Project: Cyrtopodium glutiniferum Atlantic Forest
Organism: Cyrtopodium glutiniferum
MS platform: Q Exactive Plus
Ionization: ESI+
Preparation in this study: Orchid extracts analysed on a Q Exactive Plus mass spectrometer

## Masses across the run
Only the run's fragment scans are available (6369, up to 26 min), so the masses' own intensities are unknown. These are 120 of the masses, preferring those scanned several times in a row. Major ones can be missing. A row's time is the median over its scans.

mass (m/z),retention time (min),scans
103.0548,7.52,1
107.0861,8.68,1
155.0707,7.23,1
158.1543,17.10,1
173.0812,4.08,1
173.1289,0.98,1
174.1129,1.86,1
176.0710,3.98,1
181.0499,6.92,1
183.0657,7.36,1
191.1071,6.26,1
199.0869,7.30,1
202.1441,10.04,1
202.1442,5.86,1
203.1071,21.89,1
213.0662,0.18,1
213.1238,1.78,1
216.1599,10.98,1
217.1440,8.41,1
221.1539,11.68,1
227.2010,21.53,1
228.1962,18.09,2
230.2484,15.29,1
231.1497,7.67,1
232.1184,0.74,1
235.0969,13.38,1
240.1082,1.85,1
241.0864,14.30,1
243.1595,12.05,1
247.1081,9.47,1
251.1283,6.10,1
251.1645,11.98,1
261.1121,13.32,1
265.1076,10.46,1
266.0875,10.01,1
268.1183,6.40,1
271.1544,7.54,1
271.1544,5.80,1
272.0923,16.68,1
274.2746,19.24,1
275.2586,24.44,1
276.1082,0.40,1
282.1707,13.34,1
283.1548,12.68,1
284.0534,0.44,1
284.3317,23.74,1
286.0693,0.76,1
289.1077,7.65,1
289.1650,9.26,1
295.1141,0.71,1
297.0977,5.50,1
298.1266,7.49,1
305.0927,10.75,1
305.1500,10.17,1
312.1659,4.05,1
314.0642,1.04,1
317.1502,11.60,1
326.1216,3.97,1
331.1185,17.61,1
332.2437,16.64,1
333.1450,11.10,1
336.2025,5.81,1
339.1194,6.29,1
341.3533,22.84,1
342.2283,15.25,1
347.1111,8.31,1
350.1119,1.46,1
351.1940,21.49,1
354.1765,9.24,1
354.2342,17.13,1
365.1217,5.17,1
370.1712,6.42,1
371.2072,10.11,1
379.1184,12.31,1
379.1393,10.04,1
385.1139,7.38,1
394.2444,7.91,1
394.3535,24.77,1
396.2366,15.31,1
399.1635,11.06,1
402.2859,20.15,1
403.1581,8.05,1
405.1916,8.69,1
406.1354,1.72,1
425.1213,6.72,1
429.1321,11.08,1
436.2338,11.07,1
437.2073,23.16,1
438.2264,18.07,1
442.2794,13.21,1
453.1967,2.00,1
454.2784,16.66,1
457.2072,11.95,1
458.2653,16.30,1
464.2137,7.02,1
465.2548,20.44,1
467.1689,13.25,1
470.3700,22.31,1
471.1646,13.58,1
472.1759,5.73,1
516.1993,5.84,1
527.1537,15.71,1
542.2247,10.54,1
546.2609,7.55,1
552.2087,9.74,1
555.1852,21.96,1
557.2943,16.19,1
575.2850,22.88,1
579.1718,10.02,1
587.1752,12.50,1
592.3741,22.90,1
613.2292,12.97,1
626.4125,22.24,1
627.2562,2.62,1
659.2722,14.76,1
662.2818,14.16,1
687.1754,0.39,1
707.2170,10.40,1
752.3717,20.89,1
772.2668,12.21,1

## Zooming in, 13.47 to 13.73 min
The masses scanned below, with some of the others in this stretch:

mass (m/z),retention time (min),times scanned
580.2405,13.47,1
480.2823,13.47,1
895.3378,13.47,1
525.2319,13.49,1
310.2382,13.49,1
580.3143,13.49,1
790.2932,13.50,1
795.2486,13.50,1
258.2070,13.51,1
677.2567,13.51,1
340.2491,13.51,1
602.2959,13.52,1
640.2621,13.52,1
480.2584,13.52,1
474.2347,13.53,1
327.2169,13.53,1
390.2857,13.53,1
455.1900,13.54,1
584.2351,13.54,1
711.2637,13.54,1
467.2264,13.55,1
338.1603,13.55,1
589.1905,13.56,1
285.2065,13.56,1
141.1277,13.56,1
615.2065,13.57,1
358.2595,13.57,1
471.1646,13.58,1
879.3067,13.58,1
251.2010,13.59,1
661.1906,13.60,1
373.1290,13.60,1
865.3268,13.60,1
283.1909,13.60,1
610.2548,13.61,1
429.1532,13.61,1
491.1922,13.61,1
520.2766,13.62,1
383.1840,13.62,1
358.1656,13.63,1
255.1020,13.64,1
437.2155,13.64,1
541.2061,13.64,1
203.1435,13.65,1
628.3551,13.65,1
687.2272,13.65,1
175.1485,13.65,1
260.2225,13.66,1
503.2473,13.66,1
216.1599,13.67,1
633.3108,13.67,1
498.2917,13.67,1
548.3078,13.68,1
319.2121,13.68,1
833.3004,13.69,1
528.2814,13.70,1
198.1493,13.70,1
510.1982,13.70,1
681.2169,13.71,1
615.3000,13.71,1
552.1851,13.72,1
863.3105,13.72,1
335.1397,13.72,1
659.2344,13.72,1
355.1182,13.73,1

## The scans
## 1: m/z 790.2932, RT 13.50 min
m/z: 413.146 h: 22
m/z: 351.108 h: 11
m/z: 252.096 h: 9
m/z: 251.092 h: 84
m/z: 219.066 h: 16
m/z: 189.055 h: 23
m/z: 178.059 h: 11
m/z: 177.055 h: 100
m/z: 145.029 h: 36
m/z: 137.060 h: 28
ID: Ion C38H48NO17+, likely [M+NH4]+ of C38H44O17; structure open. Estimated probability 0.87.
Peak assignments: m/z 413.146 C19H25O10+ | m/z 251.092 C13H15O5+ | m/z 219.066 C12H11O4+ | m/z 189.055 C11H9O3+ | m/z 177.055 C10H9O3+ | m/z 145.029 C9H5O2+ | m/z 137.060 C8H9O2+

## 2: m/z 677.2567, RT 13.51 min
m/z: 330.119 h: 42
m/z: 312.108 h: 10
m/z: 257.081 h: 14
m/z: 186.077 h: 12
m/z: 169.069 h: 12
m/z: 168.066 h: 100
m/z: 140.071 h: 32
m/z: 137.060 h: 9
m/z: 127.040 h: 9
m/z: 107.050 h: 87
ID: Small ions: 168.066 C8H10NO3+, 140.071 C7H10NO2+, 127.040 C6H7O3+, 107.050 C7H7O+.

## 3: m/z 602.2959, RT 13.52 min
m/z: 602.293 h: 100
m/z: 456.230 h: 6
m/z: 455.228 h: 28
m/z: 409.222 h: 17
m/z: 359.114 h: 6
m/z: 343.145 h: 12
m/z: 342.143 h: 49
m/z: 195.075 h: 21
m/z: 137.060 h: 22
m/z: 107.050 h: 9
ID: Small ions: 107.050 C7H7O+.

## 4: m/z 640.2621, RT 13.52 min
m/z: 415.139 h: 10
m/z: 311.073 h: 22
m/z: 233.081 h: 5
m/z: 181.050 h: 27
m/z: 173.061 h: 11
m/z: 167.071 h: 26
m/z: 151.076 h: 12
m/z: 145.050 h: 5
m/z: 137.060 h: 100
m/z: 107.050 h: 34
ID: Ion C30H42NO14+, likely [M+NH4]+ of C30H38O14; structure open. This ion alone may not settle the call. Estimated probability 0.80.
Peak assignments: m/z 181.050 C9H9O4+ | m/z 173.061 C11H9O2+ | m/z 167.071 C9H11O3+ | m/z 151.076 C9H11O2+ | m/z 145.050 C6H9O4+ | m/z 137.060 C8H9O2+ | m/z 107.050 C7H7O+

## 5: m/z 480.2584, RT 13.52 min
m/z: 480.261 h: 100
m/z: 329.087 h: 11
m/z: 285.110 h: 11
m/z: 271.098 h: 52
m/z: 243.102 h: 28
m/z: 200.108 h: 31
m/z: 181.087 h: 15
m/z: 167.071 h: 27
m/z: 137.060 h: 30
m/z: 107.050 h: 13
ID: Small ions: 167.071 C9H11O3+, 107.050 C7H7O+.

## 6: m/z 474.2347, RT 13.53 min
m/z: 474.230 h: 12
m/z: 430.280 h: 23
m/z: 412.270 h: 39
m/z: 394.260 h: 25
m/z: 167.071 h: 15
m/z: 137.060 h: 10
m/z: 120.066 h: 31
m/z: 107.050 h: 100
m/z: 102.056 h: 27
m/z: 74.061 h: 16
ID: Small ions: 120.066 C4H10NO3+, 107.050 C7H7O+, 102.056 C4H8NO2+.

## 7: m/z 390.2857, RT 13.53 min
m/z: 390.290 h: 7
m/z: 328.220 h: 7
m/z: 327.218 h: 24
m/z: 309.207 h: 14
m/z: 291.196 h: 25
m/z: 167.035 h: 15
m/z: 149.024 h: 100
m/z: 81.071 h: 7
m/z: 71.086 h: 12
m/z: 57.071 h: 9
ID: Tentative composition C20H40NO6+. The call may need more than this one scan. Estimated probability 0.69.
Peak assignments: m/z 390.290 C20H40NO6+ (precursor) | m/z 327.218 C18H31O5+ | m/z 309.207 C18H29O4+ | m/z 291.196 C18H27O3+ | m/z 167.035 C8H7O4+ | m/z 149.024 C8H5O3+ | m/z 81.071 C6H9+ | m/z 71.086 C5H11+ | m/z 57.071 C4H9+

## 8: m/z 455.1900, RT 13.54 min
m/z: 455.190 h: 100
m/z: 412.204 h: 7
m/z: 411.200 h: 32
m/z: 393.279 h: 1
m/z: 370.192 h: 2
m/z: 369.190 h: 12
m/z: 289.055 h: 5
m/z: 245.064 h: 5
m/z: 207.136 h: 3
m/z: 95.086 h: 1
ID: Ion C20H32NaO10+, likely [M+Na]+ of C20H32O10; structure open. Estimated probability 0.87.
Peak assignments: m/z 455.190 C20H32NaO10+ (precursor) | m/z 411.200 C19H32NaO8+ (loss of CO2) | m/z 369.190 C17H30NaO7+ (loss of C3H2O3) | m/z 289.055 C9H14NaO9+ | m/z 245.064 C8H14NaO7+ | m/z 207.136 C11H20NaO2+ | m/z 95.086 C7H11+

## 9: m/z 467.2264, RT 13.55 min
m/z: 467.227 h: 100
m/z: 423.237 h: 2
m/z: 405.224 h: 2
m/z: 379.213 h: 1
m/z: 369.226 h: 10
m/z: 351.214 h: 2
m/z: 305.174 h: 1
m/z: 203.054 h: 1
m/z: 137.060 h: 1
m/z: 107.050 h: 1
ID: Ion C22H36NaO9+, likely [M+Na]+ of C22H36O9; structure open. Estimated probability 0.89.
Peak assignments: m/z 467.227 C22H36NaO9+ (precursor) | m/z 423.237 C21H36NaO7+ (loss of CO2) | m/z 379.213 C21H31O6+ | m/z 369.226 C18H34NaO6+ (loss of C4H2O3) | m/z 305.174 C16H26NaO4+ | m/z 203.054 C6H12NaO6+ | m/z 137.060 C8H9O2+ | m/z 107.050 C7H7O+

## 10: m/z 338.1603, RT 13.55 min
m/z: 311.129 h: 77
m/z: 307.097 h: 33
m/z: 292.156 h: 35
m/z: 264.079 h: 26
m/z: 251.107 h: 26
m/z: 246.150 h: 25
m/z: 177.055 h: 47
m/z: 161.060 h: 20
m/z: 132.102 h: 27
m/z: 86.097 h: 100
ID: Ion C17H24NO6+, likely [M+H]+ of C17H23NO6; structure open. Estimated probability 0.79. Class: Carboxylic acids and derivatives.
Peak assignments: m/z 292.156 C16H22NO4+ (loss of CH2O2) | m/z 246.150 C15H20NO2+ (loss of C2H4O4) | m/z 177.055 C10H9O3+ | m/z 161.060 C10H9O2+ | m/z 132.102 C6H14NO2+ | m/z 86.097 C5H12N+

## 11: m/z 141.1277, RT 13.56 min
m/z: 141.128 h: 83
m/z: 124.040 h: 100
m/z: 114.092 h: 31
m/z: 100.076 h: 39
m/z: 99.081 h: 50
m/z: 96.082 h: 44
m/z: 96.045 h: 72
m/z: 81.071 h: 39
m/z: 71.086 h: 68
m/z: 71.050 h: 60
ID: Precursor loses C3H6 to 99.081. Small ions: 99.081 C6H11O+, 96.082 C6H10N+, 81.071 C6H9+, 71.050 C4H7O+.

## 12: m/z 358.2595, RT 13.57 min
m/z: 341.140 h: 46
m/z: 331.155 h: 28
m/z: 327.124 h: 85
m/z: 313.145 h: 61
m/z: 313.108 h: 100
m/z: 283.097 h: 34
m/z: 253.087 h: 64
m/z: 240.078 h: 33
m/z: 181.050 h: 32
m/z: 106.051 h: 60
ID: Tentative composition C19H36NO5+. Much of the strong signal is not assigned to this ion.

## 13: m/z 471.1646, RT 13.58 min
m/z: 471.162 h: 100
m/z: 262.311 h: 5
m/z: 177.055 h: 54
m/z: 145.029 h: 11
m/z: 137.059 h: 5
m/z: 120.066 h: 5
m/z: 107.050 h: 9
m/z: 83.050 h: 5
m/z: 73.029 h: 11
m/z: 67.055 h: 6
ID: Elutes with scan 8, and the two masses fit one molecule, C20H32O10, as [M+Na]+ there and [M+K]+ here. From this scan alone: Small ions: 120.066 C4H10NO3+, 107.050 C7H7O+, 83.050 C5H7O+, 73.029 C3H5O2+, 67.055 C5H7+.

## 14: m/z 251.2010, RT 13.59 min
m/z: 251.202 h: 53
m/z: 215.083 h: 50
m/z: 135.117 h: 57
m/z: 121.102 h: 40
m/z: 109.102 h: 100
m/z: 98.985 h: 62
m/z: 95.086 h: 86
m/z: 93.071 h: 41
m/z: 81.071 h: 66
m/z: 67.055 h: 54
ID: Composition C16H27O2+; not identified further. Estimated probability 1.00.
Peak assignments: m/z 251.202 C16H27O2+ (precursor) | m/z 135.117 C10H15+ | m/z 121.102 C9H13+ | m/z 109.102 C8H13+ | m/z 95.086 C7H11+ | m/z 93.071 C7H9+ | m/z 81.071 C6H9+ | m/z 67.055 C5H7+

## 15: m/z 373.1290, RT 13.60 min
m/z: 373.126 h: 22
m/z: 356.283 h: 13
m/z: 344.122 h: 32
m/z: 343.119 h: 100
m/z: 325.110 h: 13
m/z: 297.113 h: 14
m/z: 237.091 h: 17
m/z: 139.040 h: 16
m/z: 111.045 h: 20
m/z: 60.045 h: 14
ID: Ion C20H21O7+, likely [M+H]+ of C20H20O7; structure open. Estimated probability 0.82.
Peak assignments: m/z 373.126 C20H21O7+ (precursor) | m/z 343.119 C19H19O6+ (loss of CH2O) | m/z 325.110 C19H17O5+ (loss of CH4O2) | m/z 297.113 C18H17O4+ (loss of C2H4O3) | m/z 237.091 C16H13O2+ | m/z 139.040 C7H7O3+ | m/z 111.045 C6H7O2+

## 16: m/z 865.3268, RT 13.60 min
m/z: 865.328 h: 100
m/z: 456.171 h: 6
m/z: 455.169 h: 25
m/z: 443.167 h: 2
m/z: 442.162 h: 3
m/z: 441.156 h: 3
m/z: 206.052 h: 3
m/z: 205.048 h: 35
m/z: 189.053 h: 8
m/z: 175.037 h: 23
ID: Tentative composition C43H54NaO17+. Estimated probability 0.50.
Structure candidates for C43H54O17 [M+Na]+, most likely first: COc1cc(C(O)C(CO)Oc2c(OC)cc(C(O)C(CO)Oc3c(OC)cc(C4OCC(Cc5cc(OC)c(O)c(OC)c5)C4CO)cc3OC)cc2OC)ccc1O (in silico): 0.14 | something else: 0.86
Peak assignments: m/z 865.328 C43H54NaO17+ (precursor) | m/z 455.169 C23H28NaO8+ | m/z 443.167 C31H23O3+ | m/z 205.048 C9H10NaO4+ | m/z 189.053 C9H10NaO3+ | m/z 175.037 C8H8NaO3+

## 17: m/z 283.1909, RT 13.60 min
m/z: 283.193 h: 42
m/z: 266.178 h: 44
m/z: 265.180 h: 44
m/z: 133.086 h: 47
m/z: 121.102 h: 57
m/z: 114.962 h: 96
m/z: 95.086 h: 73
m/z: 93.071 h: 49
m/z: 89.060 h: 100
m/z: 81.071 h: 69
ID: Composition C16H27O4+; not identified further. Estimated probability 0.94.
Peak assignments: m/z 283.193 C16H27O4+ (precursor) | m/z 265.180 C16H25O3+ (loss of H2O) | m/z 121.102 C9H13+ | m/z 95.086 C7H11+ | m/z 93.071 C7H9+ | m/z 81.071 C6H9+

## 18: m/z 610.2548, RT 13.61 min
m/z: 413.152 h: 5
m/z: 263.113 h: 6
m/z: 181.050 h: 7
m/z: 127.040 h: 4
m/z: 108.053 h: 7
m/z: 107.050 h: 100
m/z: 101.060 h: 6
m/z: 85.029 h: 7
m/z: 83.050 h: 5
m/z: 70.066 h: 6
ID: Small ions: 107.050 C7H7O+, 101.060 C5H9O2+, 85.029 C4H5O2+, 83.050 C5H7O+, 70.066 C4H8N+. Candidate ion formulas, none certain: C33H37N3NaO7+ 0.20.

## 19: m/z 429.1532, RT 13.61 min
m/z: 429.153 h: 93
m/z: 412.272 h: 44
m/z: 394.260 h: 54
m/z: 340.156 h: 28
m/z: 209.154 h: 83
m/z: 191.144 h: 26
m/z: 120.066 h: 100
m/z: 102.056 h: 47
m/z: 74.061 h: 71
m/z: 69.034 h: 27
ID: Small ions: 120.066 C4H10NO3+, 102.056 C4H8NO2+.

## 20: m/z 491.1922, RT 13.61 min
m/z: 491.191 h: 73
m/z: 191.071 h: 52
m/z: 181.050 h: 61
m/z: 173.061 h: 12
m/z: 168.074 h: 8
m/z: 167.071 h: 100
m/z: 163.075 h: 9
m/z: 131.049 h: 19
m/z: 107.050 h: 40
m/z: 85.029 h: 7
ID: Composition C25H31O10+; not identified further. Estimated probability 0.96.
Peak assignments: m/z 491.191 C25H31O10+ (precursor) | m/z 191.071 C11H11O3+ | m/z 181.050 C9H9O4+ | m/z 173.061 C11H9O2+ | m/z 167.071 C9H11O3+ | m/z 131.049 C9H7O+ | m/z 107.050 C7H7O+ | m/z 85.029 C4H5O2+

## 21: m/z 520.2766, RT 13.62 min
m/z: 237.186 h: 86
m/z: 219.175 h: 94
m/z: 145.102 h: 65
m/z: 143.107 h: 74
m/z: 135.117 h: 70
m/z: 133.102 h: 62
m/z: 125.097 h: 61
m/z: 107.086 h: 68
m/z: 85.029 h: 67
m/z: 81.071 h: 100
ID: Composition C24H42NO11+; not identified further. Estimated probability 1.00.
Peak assignments: m/z 237.186 C15H25O2+ | m/z 219.175 C15H23O+ | m/z 145.102 C11H13+ | m/z 143.107 C8H15O2+ | m/z 135.117 C10H15+ | m/z 133.102 C10H13+ | m/z 125.097 C8H13O+ | m/z 107.086 C8H11+ | m/z 85.029 C4H5O2+ | m/z 81.071 C6H9+

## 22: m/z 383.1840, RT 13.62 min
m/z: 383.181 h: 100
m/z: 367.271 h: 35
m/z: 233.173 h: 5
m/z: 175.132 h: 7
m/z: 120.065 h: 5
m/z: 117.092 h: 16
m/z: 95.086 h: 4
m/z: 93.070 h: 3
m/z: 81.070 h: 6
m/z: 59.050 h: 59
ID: Small ions: 117.092 C6H13O2+, 95.086 C7H11+, 81.070 C6H9+.

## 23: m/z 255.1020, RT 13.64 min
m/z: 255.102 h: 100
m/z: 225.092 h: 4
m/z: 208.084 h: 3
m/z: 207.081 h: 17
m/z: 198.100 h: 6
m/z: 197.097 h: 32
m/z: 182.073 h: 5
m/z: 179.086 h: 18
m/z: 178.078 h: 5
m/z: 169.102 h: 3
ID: Ion C16H15O3+, likely [M+H]+ of C16H14O3; structure open. Estimated probability 0.82.
Peak assignments: m/z 255.102 C16H15O3+ (precursor) | m/z 225.092 C15H13O2+ (loss of CH2O) | m/z 207.081 C15H11O+ (loss of CH4O2) | m/z 197.097 C14H13O+ (loss of C2H2O2) | m/z 182.073 C13H10O+• | m/z 179.086 C14H11+ (loss of C2H4O3) | m/z 178.078 C14H10+• | m/z 169.102 C13H13+ (loss of C3H2O3)

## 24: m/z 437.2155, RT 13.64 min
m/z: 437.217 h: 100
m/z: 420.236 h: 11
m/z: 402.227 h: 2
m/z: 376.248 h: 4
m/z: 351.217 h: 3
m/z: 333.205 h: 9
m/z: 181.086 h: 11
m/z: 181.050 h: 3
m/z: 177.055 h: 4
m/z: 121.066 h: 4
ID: Tentative composition C21H34NaO8+. Estimated probability 0.53.
Peak assignments: m/z 437.217 C21H34NaO8+ (precursor) | m/z 351.217 C18H32NaO5+ (loss of C3H2O3) | m/z 333.205 C18H30NaO4+ | m/z 181.086 C10H13O3+ | m/z 181.050 C9H9O4+ | m/z 177.055 C10H9O3+ | m/z 121.066 C8H9O+

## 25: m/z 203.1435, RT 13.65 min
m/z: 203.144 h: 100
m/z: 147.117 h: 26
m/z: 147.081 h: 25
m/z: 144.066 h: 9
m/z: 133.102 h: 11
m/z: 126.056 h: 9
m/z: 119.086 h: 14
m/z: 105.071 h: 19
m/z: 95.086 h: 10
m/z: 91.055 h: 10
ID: Composition C14H19O+; not identified further. Estimated probability 0.99.
Peak assignments: m/z 203.144 C14H19O+ (precursor) | m/z 147.117 C11H15+ (loss of C3H4O) | m/z 147.081 C10H11O+ (loss of C4H8) | m/z 133.102 C10H13+ (loss of C4H6O) | m/z 119.086 C9H11+ (loss of C5H8O) | m/z 105.071 C8H9+ (loss of C6H10O) | m/z 95.086 C7H11+ | m/z 91.055 C7H7+

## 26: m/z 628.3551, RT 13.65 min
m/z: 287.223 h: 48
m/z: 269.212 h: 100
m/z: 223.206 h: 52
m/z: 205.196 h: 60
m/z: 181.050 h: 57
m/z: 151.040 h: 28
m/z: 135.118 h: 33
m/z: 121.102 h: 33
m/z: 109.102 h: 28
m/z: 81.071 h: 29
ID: Ion C28H54NO14+, likely [M+NH4]+ of C28H50O14; structure open. Estimated probability 0.96.
Structure candidates for C28H50O14 [M+NH4]+, most likely first: O=C(CCCCCCCCCCCCCCC(=O)OC1OC(CO)C(O)C(O)C1O)OC1OC(CO)C(O)C(O)C1O (in silico): 0.09 | O=C(O)CCCCCCCCCCCCCCC(=O)OC1OC(CO)C(O)C(O)C1OC1OC(CO)C(O)C(O)C1O (in silico): 0.03 | something else: 0.88
Peak assignments: m/z 287.223 C16H31O4+ | m/z 269.212 C16H29O3+ | m/z 223.206 C15H27O+ | m/z 205.196 C15H25+ | m/z 181.050 C9H9O4+ | m/z 151.040 C8H7O3+ | m/z 135.118 C10H15+ | m/z 121.102 C9H13+ | m/z 109.102 C8H13+ | m/z 81.071 C6H9+

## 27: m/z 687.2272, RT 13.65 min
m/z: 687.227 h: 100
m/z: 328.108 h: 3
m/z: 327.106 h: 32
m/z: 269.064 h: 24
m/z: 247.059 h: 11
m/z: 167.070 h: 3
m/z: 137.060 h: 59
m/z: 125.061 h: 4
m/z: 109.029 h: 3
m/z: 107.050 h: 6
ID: Ion C32H40NaO15+, likely [M+Na]+ of C32H40O15; structure open. Estimated probability 0.87.
Peak assignments: m/z 687.227 C32H40NaO15+ (precursor) | m/z 327.106 C13H20NaO8+ | m/z 269.064 C10H14NaO7+ | m/z 247.059 C11H12NaO5+ | m/z 167.070 C9H11O3+ | m/z 137.060 C8H9O2+ | m/z 125.061 C7H9O2+ | m/z 109.029 C6H5O2+ | m/z 107.050 C7H7O+

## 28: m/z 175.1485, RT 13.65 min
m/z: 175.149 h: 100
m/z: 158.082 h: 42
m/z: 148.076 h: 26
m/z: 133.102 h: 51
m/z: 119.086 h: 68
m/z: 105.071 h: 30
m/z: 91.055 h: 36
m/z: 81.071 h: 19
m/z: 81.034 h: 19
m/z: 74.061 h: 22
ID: Precursor loses C3H6 to 133.102, C4H8 to 119.086. Small ions: 133.102 C10H13+, 119.086 C9H11+, 105.071 C8H9+, 91.055 C7H7+, 81.071 C6H9+. Often a marker: 91.055 (benzyl or tropylium); isomers are possible.

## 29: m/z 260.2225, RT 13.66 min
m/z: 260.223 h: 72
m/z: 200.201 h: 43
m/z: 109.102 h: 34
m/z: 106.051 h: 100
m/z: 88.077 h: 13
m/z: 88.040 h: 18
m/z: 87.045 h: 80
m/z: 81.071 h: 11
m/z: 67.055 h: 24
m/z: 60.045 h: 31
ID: Ion C14H30NO3+, likely [M+H]+ of C14H29NO3; structure open. Estimated probability 0.84.
Peak assignments: m/z 260.223 C14H30NO3+ (precursor) | m/z 200.201 C12H26NO+ (loss of C2H4O2) | m/z 109.102 C8H13+ | m/z 106.051 C3H8NO3+ | m/z 88.077 C4H10NO+ | m/z 88.040 C3H6NO2+ | m/z 87.045 C4H7O2+ | m/z 81.071 C6H9+ | m/z 67.055 C5H7+ | m/z 60.045 C2H6NO+

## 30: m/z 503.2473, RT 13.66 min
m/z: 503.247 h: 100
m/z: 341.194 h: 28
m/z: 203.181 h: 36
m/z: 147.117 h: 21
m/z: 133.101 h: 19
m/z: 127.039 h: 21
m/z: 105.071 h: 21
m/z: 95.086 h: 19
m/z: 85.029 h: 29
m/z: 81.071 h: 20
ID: Small ions: 127.039 C6H7O3+, 105.071 C8H9+, 95.086 C7H11+, 85.029 C4H5O2+, 81.071 C6H9+.

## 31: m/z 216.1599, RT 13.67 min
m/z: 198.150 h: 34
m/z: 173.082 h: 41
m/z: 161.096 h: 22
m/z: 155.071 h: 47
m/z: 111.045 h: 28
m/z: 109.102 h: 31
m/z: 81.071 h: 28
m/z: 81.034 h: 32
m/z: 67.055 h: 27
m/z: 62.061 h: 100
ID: Ion C11H22NO3+, likely [M+H]+ of C11H21NO3; structure open. Estimated probability 0.92.
Peak assignments: m/z 198.150 C11H20NO2+ (loss of H2O) | m/z 111.045 C6H7O2+ | m/z 109.102 C8H13+ | m/z 81.071 C6H9+ | m/z 81.034 C5H5O+ | m/z 67.055 C5H7+ | m/z 62.061 C2H8NO+

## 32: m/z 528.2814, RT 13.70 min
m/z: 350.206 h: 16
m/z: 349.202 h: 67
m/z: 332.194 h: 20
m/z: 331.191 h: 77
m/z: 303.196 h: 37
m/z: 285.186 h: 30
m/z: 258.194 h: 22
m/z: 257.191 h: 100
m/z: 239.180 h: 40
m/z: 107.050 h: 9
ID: Ion C26H42NO10+, likely [M+NH4]+ of C26H38O10; structure open. Estimated probability 0.99. Class: Prenol lipids.
Peak assignments: m/z 349.202 C20H29O5+ | m/z 331.191 C20H27O4+ | m/z 303.196 C19H27O3+ | m/z 285.186 C19H25O2+ | m/z 257.191 C18H25O+ | m/z 239.180 C18H23+ | m/z 107.050 C7H7O+

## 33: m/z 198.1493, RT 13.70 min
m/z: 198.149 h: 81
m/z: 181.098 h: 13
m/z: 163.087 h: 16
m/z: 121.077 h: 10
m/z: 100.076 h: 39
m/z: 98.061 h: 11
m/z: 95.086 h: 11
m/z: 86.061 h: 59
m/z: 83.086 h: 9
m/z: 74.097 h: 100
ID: Composition C11H20NO2+; not identified further. Estimated probability 0.94.
Peak assignments: m/z 198.149 C11H20NO2+ (precursor) | m/z 100.076 C5H10NO+ (loss of C6H10O) | m/z 98.061 C5H8NO+ | m/z 95.086 C7H11+ | m/z 86.061 C4H8NO+ | m/z 83.086 C6H11+ | m/z 74.097 C4H12N+

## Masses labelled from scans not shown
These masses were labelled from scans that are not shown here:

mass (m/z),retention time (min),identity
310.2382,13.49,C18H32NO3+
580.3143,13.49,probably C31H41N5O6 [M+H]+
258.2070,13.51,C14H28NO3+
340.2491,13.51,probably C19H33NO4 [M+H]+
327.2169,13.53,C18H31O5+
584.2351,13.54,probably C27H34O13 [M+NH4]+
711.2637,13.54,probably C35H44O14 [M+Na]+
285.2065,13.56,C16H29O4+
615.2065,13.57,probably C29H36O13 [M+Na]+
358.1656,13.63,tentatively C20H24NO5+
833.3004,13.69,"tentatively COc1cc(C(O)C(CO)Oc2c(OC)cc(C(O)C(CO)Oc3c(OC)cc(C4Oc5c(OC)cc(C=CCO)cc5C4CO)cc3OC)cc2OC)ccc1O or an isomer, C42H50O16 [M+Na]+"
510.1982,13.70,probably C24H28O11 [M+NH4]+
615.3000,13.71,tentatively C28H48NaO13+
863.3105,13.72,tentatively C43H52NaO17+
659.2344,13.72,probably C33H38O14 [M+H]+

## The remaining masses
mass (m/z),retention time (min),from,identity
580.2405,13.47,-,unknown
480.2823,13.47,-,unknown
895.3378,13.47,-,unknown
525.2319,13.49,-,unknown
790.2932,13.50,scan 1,probably C38H44O17 [M+NH4]+
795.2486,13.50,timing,probably [M+Na]+ of the molecule that gives 790.2932 (C38H44O17)
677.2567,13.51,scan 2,unknown
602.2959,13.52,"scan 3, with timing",probably [M+Na]+ of the molecule that gives 580.3143 (C31H41N5O6)
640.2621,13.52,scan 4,probably C30H38O14 [M+NH4]+
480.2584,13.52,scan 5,unknown
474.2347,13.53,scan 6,unknown
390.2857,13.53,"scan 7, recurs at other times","tentatively C20H40NO6+ (perhaps background, or a peak's tail)"
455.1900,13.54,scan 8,probably C20H32O10 [M+Na]+
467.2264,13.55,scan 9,probably C22H36O9 [M+Na]+
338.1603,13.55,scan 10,probably C17H23NO6 [M+H]+
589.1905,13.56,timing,probably [M+Na]+ of the molecule that gives 584.2351 (C27H34O13)
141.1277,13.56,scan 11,unknown
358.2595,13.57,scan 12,tentatively C19H36NO5+ (the spectrum may be mixed)
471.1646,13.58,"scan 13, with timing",probably [M+K]+ of the molecule that gives 455.1900 (C20H32O10)
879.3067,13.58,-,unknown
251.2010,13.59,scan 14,C16H27O2+
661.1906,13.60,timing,probably [M+K]+ of the molecule that gives 640.2621 (C30H38O14)
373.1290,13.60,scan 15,probably C20H20O7 [M+H]+
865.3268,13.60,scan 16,tentatively C43H54NaO17+
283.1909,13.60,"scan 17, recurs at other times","C16H27O4+ (perhaps background, or a peak's tail)"
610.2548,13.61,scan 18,unknown
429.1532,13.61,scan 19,unknown
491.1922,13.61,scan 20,C25H31O10+
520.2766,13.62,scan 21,C24H42NO11+
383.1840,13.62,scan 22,unknown
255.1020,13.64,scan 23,probably C16H14O3 [M+H]+
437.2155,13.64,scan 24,tentatively C21H34NaO8+
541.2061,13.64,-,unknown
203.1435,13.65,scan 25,C14H19O+
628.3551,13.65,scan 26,probably C28H50O14 [M+NH4]+
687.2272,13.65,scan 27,probably C32H40O15 [M+Na]+
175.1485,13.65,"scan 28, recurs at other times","unknown (perhaps background, or a peak's tail)"
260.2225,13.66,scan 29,probably C14H29NO3 [M+H]+
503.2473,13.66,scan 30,unknown
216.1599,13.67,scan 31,probably C11H21NO3 [M+H]+
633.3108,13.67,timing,probably [M+Na]+ of the molecule that gives 628.3551 (C28H50O14)
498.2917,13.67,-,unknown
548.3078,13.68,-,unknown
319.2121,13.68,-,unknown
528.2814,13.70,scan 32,probably C26H38O10 [M+NH4]+
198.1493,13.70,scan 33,C11H20NO2+
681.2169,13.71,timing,probably [M+Na]+ of the molecule that gives 659.2344 (C33H38O14)
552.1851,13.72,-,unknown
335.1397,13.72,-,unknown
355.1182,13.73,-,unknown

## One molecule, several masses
- At 13.49 min, 2 masses probably come from one molecule, C31H41N5O6: 580.3143 [M+H]+ and 602.2959 [M+Na]+.
- At 13.50 min, 2 masses probably come from one molecule, C38H44O17: 790.2932 [M+NH4]+ and 795.2486 [M+Na]+.
- At 13.52 min, 2 masses probably come from one molecule, C30H38O14: 640.2621 [M+NH4]+ and 661.1906 [M+K]+.
- At 13.54 min, 2 masses probably come from one molecule, C20H32O10: 455.1900 [M+Na]+ and 471.1646 [M+K]+.
- At 13.54 min, 2 masses probably come from one molecule, C27H34O13: 584.2351 [M+NH4]+ and 589.1905 [M+Na]+.
- At 13.65 min, 2 masses probably come from one molecule, C28H50O14: 628.3551 [M+NH4]+ and 633.3108 [M+Na]+.
- At 13.72 min, 2 masses probably come from one molecule, C33H38O14: 659.2344 [M+H]+ and 681.2169 [M+Na]+.